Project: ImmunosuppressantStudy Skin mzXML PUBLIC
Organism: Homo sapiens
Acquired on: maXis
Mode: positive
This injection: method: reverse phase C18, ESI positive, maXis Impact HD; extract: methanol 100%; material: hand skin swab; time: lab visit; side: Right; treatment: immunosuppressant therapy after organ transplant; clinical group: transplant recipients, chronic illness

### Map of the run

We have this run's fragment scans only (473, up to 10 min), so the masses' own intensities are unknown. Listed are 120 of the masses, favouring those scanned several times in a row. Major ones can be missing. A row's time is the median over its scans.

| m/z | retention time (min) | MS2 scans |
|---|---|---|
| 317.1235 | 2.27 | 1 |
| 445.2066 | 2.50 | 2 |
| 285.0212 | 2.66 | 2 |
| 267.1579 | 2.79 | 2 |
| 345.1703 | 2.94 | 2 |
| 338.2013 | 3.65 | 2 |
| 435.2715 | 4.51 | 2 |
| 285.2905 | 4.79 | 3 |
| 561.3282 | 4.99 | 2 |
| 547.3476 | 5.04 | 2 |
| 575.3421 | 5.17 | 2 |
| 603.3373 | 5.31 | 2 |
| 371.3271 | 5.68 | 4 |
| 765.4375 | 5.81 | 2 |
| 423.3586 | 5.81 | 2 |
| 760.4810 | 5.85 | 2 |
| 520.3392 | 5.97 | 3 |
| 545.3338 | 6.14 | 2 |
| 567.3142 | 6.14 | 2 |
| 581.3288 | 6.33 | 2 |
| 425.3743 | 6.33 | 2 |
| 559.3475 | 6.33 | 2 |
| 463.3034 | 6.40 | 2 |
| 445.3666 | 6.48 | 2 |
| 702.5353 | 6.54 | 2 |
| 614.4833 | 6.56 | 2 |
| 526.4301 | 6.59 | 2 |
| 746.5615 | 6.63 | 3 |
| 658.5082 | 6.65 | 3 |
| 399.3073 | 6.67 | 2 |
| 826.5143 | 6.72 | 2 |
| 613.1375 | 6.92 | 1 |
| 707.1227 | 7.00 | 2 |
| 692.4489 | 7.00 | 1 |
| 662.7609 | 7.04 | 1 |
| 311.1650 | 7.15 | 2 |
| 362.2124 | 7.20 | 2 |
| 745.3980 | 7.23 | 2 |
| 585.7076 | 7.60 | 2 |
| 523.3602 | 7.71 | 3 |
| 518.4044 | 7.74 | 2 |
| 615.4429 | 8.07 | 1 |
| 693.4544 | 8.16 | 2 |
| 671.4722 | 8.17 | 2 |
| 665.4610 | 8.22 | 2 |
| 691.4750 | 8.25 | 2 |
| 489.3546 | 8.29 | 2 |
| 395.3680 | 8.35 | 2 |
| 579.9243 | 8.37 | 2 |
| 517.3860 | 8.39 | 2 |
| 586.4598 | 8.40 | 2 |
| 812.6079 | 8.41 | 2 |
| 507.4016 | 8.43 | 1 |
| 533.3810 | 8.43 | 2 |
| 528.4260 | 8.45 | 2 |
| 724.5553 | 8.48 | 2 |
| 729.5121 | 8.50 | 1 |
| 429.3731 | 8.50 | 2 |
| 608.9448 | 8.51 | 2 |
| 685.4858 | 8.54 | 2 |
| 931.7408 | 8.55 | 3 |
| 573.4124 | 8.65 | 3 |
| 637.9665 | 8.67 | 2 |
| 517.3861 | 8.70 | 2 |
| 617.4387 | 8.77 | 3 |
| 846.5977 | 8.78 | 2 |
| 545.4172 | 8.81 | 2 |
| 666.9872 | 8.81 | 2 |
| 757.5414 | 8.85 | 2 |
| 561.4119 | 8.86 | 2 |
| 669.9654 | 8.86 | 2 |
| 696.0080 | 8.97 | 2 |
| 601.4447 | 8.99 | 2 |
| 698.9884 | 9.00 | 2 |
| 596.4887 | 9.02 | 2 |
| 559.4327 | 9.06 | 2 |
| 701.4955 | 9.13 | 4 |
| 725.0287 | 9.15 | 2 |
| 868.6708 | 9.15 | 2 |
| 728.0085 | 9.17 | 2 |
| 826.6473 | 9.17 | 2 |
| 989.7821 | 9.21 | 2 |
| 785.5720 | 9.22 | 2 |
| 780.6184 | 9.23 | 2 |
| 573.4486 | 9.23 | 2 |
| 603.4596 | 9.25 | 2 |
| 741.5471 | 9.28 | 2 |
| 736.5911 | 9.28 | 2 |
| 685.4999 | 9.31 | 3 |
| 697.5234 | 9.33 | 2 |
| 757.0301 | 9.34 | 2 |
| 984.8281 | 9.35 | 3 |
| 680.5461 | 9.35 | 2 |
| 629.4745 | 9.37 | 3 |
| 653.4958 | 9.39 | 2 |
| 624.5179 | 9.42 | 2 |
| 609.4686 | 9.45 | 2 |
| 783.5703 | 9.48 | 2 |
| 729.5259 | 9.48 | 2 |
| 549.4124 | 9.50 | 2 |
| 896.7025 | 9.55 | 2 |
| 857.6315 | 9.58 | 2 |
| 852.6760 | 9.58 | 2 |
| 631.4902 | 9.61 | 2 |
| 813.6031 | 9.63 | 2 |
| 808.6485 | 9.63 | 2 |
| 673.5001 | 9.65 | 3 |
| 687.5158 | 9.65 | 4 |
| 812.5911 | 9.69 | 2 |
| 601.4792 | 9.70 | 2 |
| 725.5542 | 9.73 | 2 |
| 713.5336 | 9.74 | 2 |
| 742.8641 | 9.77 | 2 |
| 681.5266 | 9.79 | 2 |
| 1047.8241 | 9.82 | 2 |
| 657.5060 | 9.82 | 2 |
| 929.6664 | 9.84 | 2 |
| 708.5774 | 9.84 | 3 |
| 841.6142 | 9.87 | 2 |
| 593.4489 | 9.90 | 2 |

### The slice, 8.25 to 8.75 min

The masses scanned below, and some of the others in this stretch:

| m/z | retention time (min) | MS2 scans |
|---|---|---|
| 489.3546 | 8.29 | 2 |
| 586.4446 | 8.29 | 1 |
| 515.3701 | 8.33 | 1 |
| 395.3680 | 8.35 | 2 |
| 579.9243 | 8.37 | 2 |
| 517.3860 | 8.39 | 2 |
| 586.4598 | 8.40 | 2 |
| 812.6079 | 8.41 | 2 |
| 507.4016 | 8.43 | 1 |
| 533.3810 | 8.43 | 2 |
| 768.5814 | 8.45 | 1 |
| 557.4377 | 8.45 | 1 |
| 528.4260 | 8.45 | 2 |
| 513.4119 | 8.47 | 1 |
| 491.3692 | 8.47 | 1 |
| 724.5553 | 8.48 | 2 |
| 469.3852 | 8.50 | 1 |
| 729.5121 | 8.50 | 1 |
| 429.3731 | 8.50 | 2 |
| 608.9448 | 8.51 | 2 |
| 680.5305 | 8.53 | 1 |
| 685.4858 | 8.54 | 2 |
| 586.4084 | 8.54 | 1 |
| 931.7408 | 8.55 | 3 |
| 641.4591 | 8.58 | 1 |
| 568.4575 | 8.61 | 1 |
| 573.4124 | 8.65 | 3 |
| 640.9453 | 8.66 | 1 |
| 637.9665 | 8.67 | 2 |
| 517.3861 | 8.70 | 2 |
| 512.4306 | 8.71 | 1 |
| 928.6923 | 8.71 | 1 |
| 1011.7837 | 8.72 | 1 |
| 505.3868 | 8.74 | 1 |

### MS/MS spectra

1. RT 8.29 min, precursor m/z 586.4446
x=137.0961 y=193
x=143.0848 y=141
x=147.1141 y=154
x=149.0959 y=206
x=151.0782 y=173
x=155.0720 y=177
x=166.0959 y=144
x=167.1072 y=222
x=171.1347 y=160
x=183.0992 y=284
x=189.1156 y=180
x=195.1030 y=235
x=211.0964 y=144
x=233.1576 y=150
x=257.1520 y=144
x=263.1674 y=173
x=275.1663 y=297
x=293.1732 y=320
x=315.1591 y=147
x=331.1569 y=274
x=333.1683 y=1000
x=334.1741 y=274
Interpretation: Low-mass fragments fit 143.0848 C11H11+.

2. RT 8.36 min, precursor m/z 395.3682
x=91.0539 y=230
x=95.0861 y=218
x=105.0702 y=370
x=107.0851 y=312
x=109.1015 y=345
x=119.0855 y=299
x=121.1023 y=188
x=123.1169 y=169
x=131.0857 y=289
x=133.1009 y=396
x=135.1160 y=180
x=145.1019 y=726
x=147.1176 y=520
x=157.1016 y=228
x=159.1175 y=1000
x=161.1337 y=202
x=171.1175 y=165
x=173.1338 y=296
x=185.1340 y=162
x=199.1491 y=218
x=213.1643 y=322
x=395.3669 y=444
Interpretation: Ion formula probably C29H47+. Estimated probability 0.88.
Chance of each structure: Ikshusterol, CCC(CCC(C)C1CCC2C3C(O)C=C4CC(O)CCC4(C)C3CCC12C)C(C)C as [M+H-2H2O]+ (19%); Stigmast-4-ene-3,6-diol, CCC(CCC(C)C1CCC2C3CC(O)C4=CC(O)CCC4(C)C3CCC12C)C(C)C as [M+H-2H2O]+ (4%); CCC(CCC(C)C1CCC2C3C=CC4=CC=CCC4(C)C3CCC12C)C(C)C as [M+H]+ (4%); something else (73%)
Peak assignments: 91.0539 = C7H7+; 95.0861 = C7H11+; 105.0702 = C8H9+; 107.0851 = C8H11+; 109.1015 = C8H13+; 119.0855 = C9H11+; 123.1169 = C9H15+; 131.0857 = C10H11+; 133.1009 = C10H13+; 135.1160 = C10H15+; 145.1019 = C11H13+; 147.1176 = C11H15+; 157.1016 = C12H13+; 159.1175 = C12H15+; 171.1175 = C13H15+; 199.1491 = C15H19+ (C14H28 lost); 213.1643 = C16H21+ (C13H26 lost); 395.3669 = C29H47+ (precursor)

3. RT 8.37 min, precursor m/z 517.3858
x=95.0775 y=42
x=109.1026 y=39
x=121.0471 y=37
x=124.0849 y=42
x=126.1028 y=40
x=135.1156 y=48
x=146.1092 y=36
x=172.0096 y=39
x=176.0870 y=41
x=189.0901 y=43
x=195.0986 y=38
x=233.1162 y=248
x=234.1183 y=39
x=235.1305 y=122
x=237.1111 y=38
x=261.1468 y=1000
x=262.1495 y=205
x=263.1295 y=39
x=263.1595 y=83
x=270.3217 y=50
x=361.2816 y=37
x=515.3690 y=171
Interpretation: Ion C30H54NaO5+, likely [M+Na]+ of C30H54O5; structure open. A better scan would help confirm this. Estimated probability 0.91.
Peak assignments: 189.0901 = C12H13O2+; 235.1305 = C12H20NaO3+; 261.1468 = C14H22NaO3+

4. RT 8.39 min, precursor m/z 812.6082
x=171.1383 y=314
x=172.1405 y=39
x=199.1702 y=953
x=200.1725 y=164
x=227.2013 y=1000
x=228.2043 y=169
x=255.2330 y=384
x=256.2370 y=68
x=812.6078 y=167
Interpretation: Likely CCCCCCCCCCCC(=O)OCCOCCOCCOCCOCCOCCOCCOCCOCCOCCOC(=O)CCCCCCCCC or a close isomer (C42H82O13, [M+NH4]+). Estimated probability 0.74.
Peak assignments: 171.1383 = C10H19O2+; 199.1702 = C12H23O2+; 227.2013 = C14H27O2+; 255.2330 = C16H31O2+; 812.6078 = C42H86NO13+ (precursor)

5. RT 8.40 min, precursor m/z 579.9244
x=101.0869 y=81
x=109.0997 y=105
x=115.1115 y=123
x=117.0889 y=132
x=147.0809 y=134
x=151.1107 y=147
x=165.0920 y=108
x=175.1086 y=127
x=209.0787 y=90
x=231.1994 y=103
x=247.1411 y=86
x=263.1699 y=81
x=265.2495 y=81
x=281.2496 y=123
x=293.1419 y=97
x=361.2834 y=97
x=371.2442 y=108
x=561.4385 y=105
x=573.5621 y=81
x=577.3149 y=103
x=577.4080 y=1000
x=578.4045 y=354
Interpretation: Low-mass fragments fit 165.0920 C10H13O2+.

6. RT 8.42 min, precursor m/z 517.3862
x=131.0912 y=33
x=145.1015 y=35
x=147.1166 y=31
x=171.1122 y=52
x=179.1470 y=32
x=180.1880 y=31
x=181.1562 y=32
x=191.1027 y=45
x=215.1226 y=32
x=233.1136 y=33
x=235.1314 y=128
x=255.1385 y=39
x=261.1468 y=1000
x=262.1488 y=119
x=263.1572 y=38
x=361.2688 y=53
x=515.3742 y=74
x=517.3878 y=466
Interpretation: Ion C30H54NaO5+, likely [M+Na]+ of C30H54O5; structure open. Estimated probability 0.92.
Peak assignments: 261.1468 = C14H22NaO3+; 517.3878 = C30H54NaO5+ (precursor)

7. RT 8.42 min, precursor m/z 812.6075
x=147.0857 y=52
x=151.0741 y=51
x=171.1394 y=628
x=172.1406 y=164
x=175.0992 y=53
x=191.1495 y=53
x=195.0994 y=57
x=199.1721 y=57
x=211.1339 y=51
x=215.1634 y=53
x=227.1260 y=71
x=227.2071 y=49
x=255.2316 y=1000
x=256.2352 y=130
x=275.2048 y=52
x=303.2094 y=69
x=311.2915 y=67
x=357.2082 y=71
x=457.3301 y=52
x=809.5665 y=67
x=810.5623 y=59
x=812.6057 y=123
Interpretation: Likely CCCCCCCCCCCC(=O)OCCOCCOCCOCCOCCOCCOCCOCCOCCOCCOC(=O)CCCCCCCCC or a close isomer (C42H82O13, [M+NH4]+). A better scan would help confirm this. Estimated probability 0.71.
Peak assignments: 211.1339 = C12H19O3+; 215.1634 = C12H23O3+; 255.2316 = C16H31O2+; 303.2094 = C23H27+; 812.6057 = C42H86NO13+ (precursor)

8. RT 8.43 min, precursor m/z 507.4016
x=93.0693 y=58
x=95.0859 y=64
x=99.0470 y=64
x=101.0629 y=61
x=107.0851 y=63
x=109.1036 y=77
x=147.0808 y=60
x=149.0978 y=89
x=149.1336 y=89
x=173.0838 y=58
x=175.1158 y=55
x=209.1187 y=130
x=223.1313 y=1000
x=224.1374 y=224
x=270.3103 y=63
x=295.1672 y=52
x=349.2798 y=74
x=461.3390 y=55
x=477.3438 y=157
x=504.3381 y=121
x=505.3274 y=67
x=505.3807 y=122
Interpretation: Low-mass fragments fit 149.1336 C11H17+, 107.0851 C8H11+, 95.0859 C7H11+, 93.0693 C7H9+.

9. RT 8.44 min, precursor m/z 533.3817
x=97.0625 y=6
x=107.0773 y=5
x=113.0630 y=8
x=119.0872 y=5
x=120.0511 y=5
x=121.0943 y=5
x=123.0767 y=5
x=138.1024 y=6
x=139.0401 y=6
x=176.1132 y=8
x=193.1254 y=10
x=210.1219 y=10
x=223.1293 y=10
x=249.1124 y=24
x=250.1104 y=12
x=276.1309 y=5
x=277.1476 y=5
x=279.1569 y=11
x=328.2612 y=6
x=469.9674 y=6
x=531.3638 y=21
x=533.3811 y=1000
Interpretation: Ion formula probably C30H54NaO6+. Another ion of the same compound would help confirm this.

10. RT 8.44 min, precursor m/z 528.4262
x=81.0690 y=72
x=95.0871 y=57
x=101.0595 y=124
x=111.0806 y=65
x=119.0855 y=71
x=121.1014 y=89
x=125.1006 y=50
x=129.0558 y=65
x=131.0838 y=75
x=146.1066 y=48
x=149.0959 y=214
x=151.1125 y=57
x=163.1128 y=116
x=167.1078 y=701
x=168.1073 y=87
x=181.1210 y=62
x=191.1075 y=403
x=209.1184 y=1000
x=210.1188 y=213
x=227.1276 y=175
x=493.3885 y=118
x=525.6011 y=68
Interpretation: Ion formula probably C30H58NO6+. A better scan would help confirm this. Estimated probability 0.74.
Peak assignments: 81.0690 = C6H9+; 101.0595 = C5H9O2+; 111.0806 = C7H11O+; 119.0855 = C9H11+; 121.1014 = C9H13+; 149.0959 = C10H13O+; 151.1125 = C10H15O+; 163.1128 = C11H15O+; 167.1078 = C10H15O2+; 191.1075 = C12H15O2+; 209.1184 = C12H17O3+; 227.1276 = C12H19O4+; 493.3885 = C30H53O5+ (H2O + NH3 lost)

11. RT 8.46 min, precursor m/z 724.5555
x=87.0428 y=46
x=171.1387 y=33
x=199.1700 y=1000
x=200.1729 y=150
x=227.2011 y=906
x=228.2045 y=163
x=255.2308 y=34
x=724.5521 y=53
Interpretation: Likely CCCCCCCCCCCC(=O)OCCOCCOCCOCCOCCOCCOCCOCCOC(=O)CCCCCCCCC or a close isomer (C38H74O11, [M+NH4]+). Estimated probability 0.71. Likely class: Glycerolipids.
Peak assignments: 199.1700 = C12H23O2+; 227.2011 = C14H27O2+; 724.5521 = C38H78NO11+ (precursor)

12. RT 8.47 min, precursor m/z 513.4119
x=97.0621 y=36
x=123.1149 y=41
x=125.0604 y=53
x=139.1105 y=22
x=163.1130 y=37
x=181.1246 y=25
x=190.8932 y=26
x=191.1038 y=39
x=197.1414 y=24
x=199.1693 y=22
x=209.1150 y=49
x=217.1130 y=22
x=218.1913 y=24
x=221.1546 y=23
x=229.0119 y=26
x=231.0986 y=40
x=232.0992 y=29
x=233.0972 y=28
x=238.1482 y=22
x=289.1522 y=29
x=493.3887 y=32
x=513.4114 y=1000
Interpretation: The ion is C28H58NaO6+. Another ion of the same compound would help confirm this.

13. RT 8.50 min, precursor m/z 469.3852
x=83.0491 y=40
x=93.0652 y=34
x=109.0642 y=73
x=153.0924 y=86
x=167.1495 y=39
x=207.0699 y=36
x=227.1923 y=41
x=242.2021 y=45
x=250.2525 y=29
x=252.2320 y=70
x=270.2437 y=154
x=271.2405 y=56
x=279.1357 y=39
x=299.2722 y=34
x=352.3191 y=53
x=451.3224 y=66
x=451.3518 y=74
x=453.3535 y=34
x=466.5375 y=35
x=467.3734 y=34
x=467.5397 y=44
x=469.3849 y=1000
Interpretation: The ion is C26H54NaO5+. Another ion of the same compound would help confirm this.

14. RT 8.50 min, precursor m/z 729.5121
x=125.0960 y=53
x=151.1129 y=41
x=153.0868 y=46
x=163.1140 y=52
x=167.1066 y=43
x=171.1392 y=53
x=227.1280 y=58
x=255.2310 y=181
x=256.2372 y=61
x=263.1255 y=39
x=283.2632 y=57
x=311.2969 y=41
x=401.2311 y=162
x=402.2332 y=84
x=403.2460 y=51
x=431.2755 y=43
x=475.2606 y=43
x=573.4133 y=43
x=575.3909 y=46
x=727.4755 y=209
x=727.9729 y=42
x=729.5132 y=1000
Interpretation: Comes out with scan 11, and the two masses fit one molecule, C38H74O11, as [M+NH4]+ there and [M+Na]+ here. That would make the ion C38H74NaO11+.

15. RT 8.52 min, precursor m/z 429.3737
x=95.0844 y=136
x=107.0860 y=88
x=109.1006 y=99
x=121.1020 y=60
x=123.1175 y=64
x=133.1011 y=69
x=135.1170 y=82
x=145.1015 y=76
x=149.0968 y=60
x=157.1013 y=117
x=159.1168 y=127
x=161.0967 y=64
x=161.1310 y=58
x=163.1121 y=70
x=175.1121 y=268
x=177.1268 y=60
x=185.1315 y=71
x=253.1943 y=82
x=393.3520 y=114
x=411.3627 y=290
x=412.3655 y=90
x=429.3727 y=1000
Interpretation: Tentatively CCC(CCC(C)C1CCC2C3C(=O)C=C4CC(O)CCC4(C)C3CCC12C)C(C)C or a related isomer (C29H48O2, [M+H]+). Estimated probability 0.50.
Chance of each structure for C29H48O2 [M+H]+: CCC(CCC(C)C1CCC2C3C(=O)C=C4CC(O)CCC4(C)C3CCC12C)C(C)C (24%); 6alpha-hydroxystigmast-4-en-3-one, CCC(CCC(C)C1CCC2C3CC(O)C4=CC(=O)CCC4(C)C3CCC12C)C(C)C (10%); CCC(CCC(C)C1CCC2C3C(C=O)=C4CC(O)CCC4(C)C3CCC12C)C(C)C (5%); something else (61%)
Peak assignments: 107.0860 = C8H11+; 109.1006 = C8H13+; 121.1020 = C9H13+; 123.1175 = C9H15+; 133.1011 = C10H13+; 135.1170 = C10H15+; 145.1015 = C11H13+; 149.0968 = C10H13O+; 157.1013 = C12H13+; 159.1168 = C12H15+; 161.0967 = C11H13O+; 163.1121 = C11H15O+; 175.1121 = C12H15O+; 177.1268 = C12H17O+; 185.1315 = C14H17+; 393.3520 = C29H45+ (2 H2O lost); 411.3627 = C29H47O+ (H2O lost); 429.3727 = C29H49O2+ (precursor)

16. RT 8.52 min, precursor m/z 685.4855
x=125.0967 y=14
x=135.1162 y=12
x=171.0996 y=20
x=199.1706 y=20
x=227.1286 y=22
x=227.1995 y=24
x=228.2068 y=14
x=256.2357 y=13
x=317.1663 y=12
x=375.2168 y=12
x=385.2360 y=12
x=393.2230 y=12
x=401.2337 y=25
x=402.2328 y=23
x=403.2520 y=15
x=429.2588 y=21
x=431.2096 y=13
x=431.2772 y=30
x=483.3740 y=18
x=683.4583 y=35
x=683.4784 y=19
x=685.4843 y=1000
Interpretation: The ion is C36H70NaO10+. Another ion of the same compound would help confirm this.

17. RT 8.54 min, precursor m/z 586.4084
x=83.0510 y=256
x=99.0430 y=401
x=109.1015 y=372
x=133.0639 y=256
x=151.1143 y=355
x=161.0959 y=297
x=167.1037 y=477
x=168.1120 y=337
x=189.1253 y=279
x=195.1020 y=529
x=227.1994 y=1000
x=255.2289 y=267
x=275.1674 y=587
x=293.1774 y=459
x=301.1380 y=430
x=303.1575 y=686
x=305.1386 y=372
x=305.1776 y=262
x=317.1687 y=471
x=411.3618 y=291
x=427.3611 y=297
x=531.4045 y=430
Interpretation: Low-mass fragments fit 109.1015 C8H13+.

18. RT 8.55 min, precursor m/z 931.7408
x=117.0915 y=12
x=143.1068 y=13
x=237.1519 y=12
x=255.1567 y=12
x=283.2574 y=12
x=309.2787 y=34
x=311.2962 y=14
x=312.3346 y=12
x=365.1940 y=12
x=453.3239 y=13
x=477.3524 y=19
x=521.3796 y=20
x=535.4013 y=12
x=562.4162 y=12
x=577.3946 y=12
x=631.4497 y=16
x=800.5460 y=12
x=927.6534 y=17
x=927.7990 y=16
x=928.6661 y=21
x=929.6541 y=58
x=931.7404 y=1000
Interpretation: Low-mass fragments fit 117.0915 C6H13O2+.

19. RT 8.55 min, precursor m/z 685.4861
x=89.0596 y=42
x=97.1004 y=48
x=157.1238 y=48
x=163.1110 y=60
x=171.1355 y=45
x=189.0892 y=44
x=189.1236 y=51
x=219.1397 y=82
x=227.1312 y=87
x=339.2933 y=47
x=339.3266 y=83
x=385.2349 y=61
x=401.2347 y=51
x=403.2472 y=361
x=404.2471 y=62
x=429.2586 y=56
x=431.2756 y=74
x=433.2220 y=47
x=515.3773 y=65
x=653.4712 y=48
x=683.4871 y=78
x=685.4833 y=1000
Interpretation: The ion is C36H70NaO10+. Another ion of the same compound would help confirm this.

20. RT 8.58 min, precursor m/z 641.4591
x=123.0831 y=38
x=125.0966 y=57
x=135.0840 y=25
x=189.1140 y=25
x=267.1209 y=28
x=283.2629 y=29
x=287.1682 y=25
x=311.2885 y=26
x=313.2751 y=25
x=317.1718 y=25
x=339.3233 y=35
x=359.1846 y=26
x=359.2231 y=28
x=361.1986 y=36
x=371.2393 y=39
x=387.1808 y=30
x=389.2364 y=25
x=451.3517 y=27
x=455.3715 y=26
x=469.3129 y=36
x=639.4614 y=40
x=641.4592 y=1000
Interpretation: The ion is C34H66NaO9+. A better scan would help confirm this.

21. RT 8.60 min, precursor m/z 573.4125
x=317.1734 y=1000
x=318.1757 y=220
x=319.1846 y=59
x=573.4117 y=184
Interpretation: Ion C33H58NaO6+, likely [M+Na]+ of C33H58O6; structure open. Estimated probability 0.91.
Peak assignments: 317.1734 = C17H26NaO4+; 573.4117 = C33H58NaO6+ (precursor)

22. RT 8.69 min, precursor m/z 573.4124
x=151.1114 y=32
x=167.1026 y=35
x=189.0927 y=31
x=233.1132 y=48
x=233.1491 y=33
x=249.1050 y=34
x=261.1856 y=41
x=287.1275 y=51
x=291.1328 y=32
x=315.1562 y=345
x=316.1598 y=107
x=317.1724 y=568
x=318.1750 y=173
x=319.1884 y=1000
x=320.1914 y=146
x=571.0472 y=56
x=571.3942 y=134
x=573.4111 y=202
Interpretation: Ion C33H58NaO6+, likely [M+Na]+ of C33H58O6; structure open. A better scan would help confirm this. Estimated probability 0.84.
Peak assignments: 261.1856 = C17H25O2+; 315.1562 = C17H24NaO4+; 317.1724 = C17H26NaO4+; 319.1884 = C17H28NaO4+; 573.4111 = C33H58NaO6+ (precursor)

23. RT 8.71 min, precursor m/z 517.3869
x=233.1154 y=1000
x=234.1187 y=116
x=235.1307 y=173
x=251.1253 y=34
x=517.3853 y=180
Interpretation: Ion C30H54NaO5+, likely [M+Na]+ of C30H54O5; structure open. Estimated probability 0.88.
Peak assignments: 233.1154 = C12H18NaO3+; 235.1307 = C12H20NaO3+; 517.3853 = C30H54NaO5+ (precursor)

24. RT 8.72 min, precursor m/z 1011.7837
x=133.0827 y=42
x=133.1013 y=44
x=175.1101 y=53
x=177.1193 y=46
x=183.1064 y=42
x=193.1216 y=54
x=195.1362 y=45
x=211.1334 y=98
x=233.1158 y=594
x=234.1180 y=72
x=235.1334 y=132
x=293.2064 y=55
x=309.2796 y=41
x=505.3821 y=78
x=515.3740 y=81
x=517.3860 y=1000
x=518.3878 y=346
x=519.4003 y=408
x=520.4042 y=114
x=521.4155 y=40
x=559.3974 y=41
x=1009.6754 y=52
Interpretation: Elutes with scan 23, and together they fit one molecule, C30H54O5, as [M+Na]+ there and [2M+Na]+ here. That would make the ion C60H108NaO10+.
Peak assignments: 133.1013 = C10H13+; 175.1101 = C10H16NaO+; 193.1216 = C12H17O2+; 195.1362 = C10H20NaO2+; 211.1334 = C12H19O3+; 235.1334 = C14H19O3+; 309.2796 = C20H37O2+

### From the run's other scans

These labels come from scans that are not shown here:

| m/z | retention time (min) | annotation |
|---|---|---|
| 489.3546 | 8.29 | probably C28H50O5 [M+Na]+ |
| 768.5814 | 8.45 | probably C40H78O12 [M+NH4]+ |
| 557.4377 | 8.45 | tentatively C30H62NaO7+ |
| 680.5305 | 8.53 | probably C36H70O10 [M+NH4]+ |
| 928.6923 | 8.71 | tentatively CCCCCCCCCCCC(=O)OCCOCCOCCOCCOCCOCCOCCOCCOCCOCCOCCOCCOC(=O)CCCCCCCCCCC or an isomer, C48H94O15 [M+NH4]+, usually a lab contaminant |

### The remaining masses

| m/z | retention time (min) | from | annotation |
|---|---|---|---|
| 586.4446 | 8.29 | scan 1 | unknown |
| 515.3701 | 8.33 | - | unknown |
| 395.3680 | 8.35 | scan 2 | tentatively C29H47+ |
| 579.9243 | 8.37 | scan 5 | unknown |
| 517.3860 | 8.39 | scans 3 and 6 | probably C30H54O5 [M+Na]+ |
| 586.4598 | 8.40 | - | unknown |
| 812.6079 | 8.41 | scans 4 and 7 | likely CCCCCCCCCCCC(=O)OCCOCCOCCOCCOCCOCCOCCOCCOCCOCCOC(=O)CCCCCCCCC or an isomer, C42H82O13 [M+NH4]+, usually a lab contaminant |
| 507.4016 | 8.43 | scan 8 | unknown |
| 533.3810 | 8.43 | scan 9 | tentatively C30H54NaO6+ |
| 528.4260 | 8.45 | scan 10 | tentatively C30H58NO6+ |
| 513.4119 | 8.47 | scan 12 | probably C28H58NaO6+ |
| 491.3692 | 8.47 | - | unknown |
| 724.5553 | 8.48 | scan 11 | likely CCCCCCCCCCCC(=O)OCCOCCOCCOCCOCCOCCOCCOCCOC(=O)CCCCCCCCC or an isomer, C38H74O11 [M+NH4]+, usually a lab contaminant |
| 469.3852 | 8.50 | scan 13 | probably C26H54NaO5+ |
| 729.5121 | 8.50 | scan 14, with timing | probably [M+Na]+ of the molecule that gives 724.5553 (C38H74O11), usually a lab contaminant |
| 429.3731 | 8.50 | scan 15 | tentatively CCC(CCC(C)C1CCC2C3C(=O)C=C4CC(O)CCC4(C)C3CCC12C)C(C)C or an isomer, C29H48O2 [M+H]+ |
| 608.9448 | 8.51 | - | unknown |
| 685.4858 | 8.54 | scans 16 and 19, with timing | probably [M+Na]+ of the molecule that gives 680.5305 (C36H70O10) |
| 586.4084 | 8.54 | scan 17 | unknown |
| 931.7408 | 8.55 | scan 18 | unknown |
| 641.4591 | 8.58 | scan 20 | probably C34H66NaO9+ |
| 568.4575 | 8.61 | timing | probably [M+NH4]+ of the molecule that gives 573.4124 (C33H58O6) |
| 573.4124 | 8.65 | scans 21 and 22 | probably C33H58O6 [M+Na]+ |
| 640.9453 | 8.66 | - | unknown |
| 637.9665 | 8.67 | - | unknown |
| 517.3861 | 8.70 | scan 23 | probably C30H54O5 [M+Na]+ |
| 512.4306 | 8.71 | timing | probably [M+NH4]+ of the molecule that gives 517.3861 (C30H54O5) |
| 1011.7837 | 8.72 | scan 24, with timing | probably [2M+Na]+ of the molecule that gives 517.3861 (C30H54O5) |
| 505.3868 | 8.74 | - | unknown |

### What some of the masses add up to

- At 8.48 min, 2 masses probably come from one molecule, likely CCCCCCCCCCCC(=O)OCCOCCOCCOCCOCCOCCOCCOCCOC(=O)CCCCCCCCC or an isomer (C38H74O11), usually a lab contaminant: 724.5553 [M+NH4]+ and 729.5121 [M+Na]+.
- At 8.53 min, 2 masses probably come from one molecule, C36H70O10: 680.5305 [M+NH4]+ and 685.4858 [M+Na]+.
- At 8.65 min, 2 masses probably come from one molecule, C33H58O6: 573.4124 [M+Na]+ and 568.4575 [M+NH4]+.
- At 8.70 min, 3 masses probably come from one molecule, C30H54O5: 517.3861 [M+Na]+, 512.4306 [M+NH4]+ and 1011.7837 [2M+Na]+.